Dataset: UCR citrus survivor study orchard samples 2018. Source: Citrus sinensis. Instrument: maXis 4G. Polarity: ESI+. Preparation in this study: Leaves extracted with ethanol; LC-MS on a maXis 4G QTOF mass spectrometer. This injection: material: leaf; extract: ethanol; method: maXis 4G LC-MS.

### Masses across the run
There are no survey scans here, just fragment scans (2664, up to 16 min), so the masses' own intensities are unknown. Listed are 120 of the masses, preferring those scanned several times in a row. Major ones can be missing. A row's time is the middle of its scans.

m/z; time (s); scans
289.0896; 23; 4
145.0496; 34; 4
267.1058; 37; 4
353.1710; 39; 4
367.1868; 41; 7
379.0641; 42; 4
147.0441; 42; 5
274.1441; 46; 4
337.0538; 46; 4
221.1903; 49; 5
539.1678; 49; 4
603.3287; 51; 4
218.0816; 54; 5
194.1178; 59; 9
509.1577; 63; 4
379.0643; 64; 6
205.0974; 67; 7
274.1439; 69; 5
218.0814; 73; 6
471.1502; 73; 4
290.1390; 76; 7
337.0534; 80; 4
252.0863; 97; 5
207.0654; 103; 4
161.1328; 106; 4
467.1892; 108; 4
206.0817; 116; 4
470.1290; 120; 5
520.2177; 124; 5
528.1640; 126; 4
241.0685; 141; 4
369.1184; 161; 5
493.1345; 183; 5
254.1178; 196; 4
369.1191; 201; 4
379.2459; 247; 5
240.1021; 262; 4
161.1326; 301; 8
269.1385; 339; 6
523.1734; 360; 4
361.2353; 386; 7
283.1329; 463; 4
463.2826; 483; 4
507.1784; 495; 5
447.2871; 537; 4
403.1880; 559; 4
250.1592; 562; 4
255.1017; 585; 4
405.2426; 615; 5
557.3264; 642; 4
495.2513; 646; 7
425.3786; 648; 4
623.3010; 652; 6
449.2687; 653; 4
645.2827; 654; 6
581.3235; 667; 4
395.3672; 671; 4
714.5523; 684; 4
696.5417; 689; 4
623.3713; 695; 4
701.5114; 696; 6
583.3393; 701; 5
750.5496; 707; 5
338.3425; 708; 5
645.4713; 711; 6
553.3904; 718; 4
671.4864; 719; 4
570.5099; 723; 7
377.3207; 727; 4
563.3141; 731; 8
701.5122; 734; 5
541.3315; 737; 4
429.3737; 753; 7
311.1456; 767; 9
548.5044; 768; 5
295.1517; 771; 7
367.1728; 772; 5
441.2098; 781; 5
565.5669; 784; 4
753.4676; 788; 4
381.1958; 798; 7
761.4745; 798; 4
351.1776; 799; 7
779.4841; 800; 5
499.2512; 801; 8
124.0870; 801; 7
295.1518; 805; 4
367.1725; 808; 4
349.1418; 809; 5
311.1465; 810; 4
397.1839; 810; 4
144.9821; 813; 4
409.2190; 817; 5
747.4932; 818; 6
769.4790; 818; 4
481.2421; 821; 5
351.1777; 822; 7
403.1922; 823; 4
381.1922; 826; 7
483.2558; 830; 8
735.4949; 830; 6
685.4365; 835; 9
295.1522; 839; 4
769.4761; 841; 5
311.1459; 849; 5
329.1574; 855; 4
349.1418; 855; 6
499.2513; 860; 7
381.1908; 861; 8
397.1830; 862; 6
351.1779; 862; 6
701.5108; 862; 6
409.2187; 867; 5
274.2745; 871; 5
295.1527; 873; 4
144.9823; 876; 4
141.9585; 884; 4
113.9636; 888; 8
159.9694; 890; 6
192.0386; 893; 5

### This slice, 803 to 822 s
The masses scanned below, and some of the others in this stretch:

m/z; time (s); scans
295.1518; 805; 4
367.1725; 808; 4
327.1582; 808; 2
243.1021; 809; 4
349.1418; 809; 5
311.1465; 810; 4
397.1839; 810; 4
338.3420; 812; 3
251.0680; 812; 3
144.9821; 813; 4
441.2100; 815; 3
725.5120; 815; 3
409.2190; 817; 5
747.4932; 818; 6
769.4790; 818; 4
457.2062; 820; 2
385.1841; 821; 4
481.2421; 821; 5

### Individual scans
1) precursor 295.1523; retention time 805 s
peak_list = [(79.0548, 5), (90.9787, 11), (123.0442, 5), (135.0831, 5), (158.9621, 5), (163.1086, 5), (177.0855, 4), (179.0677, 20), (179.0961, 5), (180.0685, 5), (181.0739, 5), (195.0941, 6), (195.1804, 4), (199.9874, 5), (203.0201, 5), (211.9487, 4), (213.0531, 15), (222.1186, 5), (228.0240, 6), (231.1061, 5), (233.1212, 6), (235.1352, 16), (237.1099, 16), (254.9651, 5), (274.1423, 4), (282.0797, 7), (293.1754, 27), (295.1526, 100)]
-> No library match. Formula: undetermined. Mass differences fit C5H8O4 to 163.1086. Low-mass fragments fit 123.0442 C7H7O2+, 79.0548 C6H7+.

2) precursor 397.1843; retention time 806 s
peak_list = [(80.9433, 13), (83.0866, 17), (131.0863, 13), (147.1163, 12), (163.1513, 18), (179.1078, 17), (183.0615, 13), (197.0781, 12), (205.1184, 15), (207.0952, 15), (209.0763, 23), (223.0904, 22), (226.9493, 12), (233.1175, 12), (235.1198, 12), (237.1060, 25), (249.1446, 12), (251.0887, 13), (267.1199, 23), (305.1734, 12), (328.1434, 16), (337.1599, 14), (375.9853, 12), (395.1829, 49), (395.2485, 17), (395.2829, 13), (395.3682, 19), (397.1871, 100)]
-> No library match. Formula: undetermined. Low-mass fragments fit 147.1163 C11H15+.

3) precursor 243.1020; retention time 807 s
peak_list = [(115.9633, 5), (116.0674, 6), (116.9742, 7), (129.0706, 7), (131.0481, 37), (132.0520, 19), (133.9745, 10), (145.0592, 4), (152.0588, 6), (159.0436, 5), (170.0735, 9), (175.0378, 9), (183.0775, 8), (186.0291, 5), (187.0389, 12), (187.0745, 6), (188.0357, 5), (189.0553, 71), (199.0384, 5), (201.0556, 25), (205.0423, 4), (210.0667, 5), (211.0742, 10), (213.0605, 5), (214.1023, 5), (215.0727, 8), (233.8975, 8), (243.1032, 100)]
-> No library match. Formula: undetermined. Mass differences fit C3H6 to 201.0556, C4H8 to 187.0389.

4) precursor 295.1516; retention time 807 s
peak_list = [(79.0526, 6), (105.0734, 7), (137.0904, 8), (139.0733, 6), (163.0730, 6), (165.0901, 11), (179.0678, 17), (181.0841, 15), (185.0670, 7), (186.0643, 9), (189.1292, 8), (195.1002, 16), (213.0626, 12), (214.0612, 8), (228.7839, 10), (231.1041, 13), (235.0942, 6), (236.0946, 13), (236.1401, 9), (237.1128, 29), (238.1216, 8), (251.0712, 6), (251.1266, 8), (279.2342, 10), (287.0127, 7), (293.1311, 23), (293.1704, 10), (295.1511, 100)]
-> Best ion formula, uncertain: C14H24NaO5+. A better scan would help confirm this.

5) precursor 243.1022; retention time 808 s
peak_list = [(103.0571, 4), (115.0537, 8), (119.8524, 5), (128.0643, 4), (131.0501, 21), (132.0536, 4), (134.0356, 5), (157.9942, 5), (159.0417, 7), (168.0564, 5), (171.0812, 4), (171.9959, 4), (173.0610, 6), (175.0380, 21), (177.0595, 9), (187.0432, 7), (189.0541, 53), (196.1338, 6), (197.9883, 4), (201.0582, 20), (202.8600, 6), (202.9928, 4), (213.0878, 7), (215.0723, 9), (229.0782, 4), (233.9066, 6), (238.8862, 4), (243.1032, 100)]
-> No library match. Formula: undetermined. Low-mass fragments fit 115.0537 C9H7+.

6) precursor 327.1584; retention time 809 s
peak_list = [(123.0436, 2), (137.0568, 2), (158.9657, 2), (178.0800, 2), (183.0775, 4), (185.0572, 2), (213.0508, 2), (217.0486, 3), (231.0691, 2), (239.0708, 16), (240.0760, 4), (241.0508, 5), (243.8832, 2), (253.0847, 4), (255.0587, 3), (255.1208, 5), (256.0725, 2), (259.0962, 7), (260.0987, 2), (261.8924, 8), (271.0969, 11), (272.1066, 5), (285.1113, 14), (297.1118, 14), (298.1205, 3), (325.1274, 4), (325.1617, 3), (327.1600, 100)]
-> The ion is C20H23O4+. A better scan would help confirm this.

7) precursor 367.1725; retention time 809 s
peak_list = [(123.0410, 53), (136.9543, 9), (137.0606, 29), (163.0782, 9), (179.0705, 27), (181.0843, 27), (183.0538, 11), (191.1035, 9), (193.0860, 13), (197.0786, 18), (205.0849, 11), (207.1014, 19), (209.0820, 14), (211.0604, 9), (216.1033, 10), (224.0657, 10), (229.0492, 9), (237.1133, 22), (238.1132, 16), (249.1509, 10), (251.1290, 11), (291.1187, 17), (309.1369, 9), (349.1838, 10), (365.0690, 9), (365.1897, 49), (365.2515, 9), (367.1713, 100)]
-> Best ion formula, uncertain: C17H28NaO7+. This spectrum alone may not be enough to confirm it.

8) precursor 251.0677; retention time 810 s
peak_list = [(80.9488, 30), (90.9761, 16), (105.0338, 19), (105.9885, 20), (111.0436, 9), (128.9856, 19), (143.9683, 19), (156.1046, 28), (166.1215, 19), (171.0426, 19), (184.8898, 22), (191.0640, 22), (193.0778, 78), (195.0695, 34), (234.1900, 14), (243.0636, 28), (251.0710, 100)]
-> The ion is C14H12NaO3+. This ion alone may not settle the call.

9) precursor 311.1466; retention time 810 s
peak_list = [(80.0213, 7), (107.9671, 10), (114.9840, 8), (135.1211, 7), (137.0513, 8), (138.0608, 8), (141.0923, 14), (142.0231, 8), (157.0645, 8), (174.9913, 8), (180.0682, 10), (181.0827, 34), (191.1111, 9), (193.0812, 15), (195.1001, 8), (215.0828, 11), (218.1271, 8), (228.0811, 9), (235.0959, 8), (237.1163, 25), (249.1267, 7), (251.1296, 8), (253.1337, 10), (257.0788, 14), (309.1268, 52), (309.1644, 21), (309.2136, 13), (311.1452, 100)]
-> Best ion formula, uncertain: C14H24NaO6+. A better scan would help confirm this.

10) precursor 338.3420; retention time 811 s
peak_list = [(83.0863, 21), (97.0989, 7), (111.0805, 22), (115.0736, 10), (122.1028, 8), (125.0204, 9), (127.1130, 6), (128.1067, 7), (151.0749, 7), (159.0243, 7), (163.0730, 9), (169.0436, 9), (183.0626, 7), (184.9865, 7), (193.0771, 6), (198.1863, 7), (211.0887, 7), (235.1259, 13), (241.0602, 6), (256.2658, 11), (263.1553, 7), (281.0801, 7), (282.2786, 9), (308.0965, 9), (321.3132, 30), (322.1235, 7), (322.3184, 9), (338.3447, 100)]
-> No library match. Formula: undetermined. Mass differences fit C4H8 to 282.2786. Low-mass fragments fit 128.1067 C7H14NO+, 111.0805 C7H11O+.

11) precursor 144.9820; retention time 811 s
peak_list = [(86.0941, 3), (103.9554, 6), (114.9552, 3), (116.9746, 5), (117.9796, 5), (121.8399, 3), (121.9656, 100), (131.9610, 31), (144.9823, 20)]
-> Reads as inorganic or metal-containing ion. (p = 0.80)

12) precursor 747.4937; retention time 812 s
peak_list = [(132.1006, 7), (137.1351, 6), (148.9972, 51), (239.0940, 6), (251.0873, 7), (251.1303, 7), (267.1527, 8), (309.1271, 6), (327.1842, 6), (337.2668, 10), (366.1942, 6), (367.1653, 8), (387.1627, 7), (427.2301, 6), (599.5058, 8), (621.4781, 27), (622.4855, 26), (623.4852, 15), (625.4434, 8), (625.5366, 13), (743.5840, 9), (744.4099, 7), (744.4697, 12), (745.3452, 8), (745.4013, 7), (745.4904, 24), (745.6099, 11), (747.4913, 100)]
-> Ion C41H73NaO8P+, likely [M+Na]+ of C41H73O8P; structure open.

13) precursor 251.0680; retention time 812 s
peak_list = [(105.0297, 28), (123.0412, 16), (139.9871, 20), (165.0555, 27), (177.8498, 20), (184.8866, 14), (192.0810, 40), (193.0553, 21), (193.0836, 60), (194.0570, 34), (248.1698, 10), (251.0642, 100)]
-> The ion is C14H12NaO3+. This ion alone may not settle the call.

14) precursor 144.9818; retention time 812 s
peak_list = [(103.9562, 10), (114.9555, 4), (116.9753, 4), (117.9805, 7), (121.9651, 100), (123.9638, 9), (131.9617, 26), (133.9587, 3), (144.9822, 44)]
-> Reads as inorganic or metal-containing ion. (p = 0.80)

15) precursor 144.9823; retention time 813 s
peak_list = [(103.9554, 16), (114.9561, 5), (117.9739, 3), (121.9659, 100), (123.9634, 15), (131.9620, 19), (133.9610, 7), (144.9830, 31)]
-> Reads as inorganic or metal-containing ion. (p = 0.80)

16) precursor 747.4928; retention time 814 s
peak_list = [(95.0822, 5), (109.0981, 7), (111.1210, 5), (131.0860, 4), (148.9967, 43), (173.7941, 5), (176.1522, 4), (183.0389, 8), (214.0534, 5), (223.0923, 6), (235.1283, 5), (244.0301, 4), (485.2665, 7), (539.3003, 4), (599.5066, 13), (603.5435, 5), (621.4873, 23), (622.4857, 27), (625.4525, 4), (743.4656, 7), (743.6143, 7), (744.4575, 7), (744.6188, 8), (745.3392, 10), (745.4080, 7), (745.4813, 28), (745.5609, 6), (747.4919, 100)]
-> Ion C41H73NaO8P+, likely [M+Na]+ of C41H73O8P; structure open.

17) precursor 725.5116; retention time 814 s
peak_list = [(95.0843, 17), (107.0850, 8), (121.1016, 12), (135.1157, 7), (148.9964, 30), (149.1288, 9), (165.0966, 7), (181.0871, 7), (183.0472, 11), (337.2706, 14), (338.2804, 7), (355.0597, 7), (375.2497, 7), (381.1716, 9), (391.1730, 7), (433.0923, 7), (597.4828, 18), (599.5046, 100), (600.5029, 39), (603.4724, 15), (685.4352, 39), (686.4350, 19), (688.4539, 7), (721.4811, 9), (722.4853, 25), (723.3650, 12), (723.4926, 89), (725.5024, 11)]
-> Elutes with scan 12, and the two masses fit one molecule, C41H73O8P, as [M+Na]+ there and [M+H]+ here. That would make the ion C41H74O8P+.

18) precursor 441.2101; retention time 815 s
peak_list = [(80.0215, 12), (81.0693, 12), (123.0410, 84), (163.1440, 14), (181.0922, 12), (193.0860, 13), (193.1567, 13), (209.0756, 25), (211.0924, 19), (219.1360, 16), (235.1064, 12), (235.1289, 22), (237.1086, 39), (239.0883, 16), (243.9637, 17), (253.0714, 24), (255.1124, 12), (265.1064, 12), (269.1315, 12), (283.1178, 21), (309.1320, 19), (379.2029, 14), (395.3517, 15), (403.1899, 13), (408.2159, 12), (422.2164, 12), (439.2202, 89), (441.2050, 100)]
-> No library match. Formula: undetermined. Low-mass fragments fit 163.1440 C7H19N2O2+, 81.0693 C6H9+.

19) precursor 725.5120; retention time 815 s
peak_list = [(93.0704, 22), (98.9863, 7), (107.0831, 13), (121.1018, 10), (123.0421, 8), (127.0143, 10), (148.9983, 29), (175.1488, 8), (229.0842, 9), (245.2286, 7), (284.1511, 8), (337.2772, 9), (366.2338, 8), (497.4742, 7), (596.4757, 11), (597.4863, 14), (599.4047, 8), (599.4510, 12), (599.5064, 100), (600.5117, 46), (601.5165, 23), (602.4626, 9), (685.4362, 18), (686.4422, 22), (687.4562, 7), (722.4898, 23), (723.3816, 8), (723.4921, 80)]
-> Comes out with scan 12, and together they fit one molecule, C41H73O8P, as [M+Na]+ there and [M+H]+ here. That would make the ion C41H74O8P+.

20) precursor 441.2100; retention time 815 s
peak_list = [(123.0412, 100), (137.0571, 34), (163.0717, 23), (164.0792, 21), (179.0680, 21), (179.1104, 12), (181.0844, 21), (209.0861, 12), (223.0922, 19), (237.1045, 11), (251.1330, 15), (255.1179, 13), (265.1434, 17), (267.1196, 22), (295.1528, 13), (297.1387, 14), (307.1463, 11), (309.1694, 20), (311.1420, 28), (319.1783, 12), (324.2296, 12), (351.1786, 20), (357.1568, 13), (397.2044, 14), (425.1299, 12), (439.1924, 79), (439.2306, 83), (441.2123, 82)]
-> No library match. Formula: undetermined. Mass differences fit C6H10O4 to 295.1528.

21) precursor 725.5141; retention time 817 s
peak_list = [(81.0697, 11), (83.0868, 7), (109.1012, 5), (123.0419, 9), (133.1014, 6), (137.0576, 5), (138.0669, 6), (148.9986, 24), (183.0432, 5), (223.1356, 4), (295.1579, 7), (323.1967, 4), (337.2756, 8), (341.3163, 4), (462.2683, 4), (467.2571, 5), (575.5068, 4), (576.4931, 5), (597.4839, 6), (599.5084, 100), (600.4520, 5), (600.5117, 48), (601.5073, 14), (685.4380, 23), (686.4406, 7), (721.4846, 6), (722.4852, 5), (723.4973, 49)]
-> Elutes with scan 12, and together they fit one molecule, C41H73O8P, as [M+Na]+ there and [M+H]+ here. So this ion is probably C41H74O8P+.

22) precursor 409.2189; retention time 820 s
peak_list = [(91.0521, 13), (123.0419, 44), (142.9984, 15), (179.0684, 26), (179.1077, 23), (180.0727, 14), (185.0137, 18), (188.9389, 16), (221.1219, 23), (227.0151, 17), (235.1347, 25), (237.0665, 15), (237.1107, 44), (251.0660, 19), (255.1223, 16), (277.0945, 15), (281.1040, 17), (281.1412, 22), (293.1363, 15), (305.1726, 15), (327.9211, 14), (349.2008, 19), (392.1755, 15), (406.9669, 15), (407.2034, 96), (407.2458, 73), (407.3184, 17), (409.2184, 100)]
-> Best ion formula, uncertain: C20H34NaO7+. This spectrum alone may not be enough to confirm it.

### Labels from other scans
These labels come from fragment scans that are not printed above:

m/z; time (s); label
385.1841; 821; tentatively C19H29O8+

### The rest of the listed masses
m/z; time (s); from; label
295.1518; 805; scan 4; tentatively C14H24NaO5+
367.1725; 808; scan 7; tentatively C17H28NaO7+
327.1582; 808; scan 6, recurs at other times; probably C20H23O4+ (perhaps background, or a peak's tail)
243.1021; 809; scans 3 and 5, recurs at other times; no label (perhaps background, or a peak's tail)
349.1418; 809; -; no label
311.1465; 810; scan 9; tentatively C14H24NaO6+
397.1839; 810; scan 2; no label
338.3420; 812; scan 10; no label
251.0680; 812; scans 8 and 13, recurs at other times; probably C14H12NaO3+ (perhaps background, or a peak's tail)
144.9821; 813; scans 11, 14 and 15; probably an inorganic or metal-containing ion
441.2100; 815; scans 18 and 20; no label
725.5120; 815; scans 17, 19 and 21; probably C41H73O8P [M+H]+
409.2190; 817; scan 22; tentatively C20H34NaO7+
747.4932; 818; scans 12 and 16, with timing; probably [M+Na]+ of the molecule that gives 725.5120 (C41H73O8P)
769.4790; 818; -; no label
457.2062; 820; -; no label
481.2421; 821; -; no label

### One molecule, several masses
- At 815 s, 2 masses probably come from one molecule, C41H73O8P: 725.5120 [M+H]+ and 747.4932 [M+Na]+.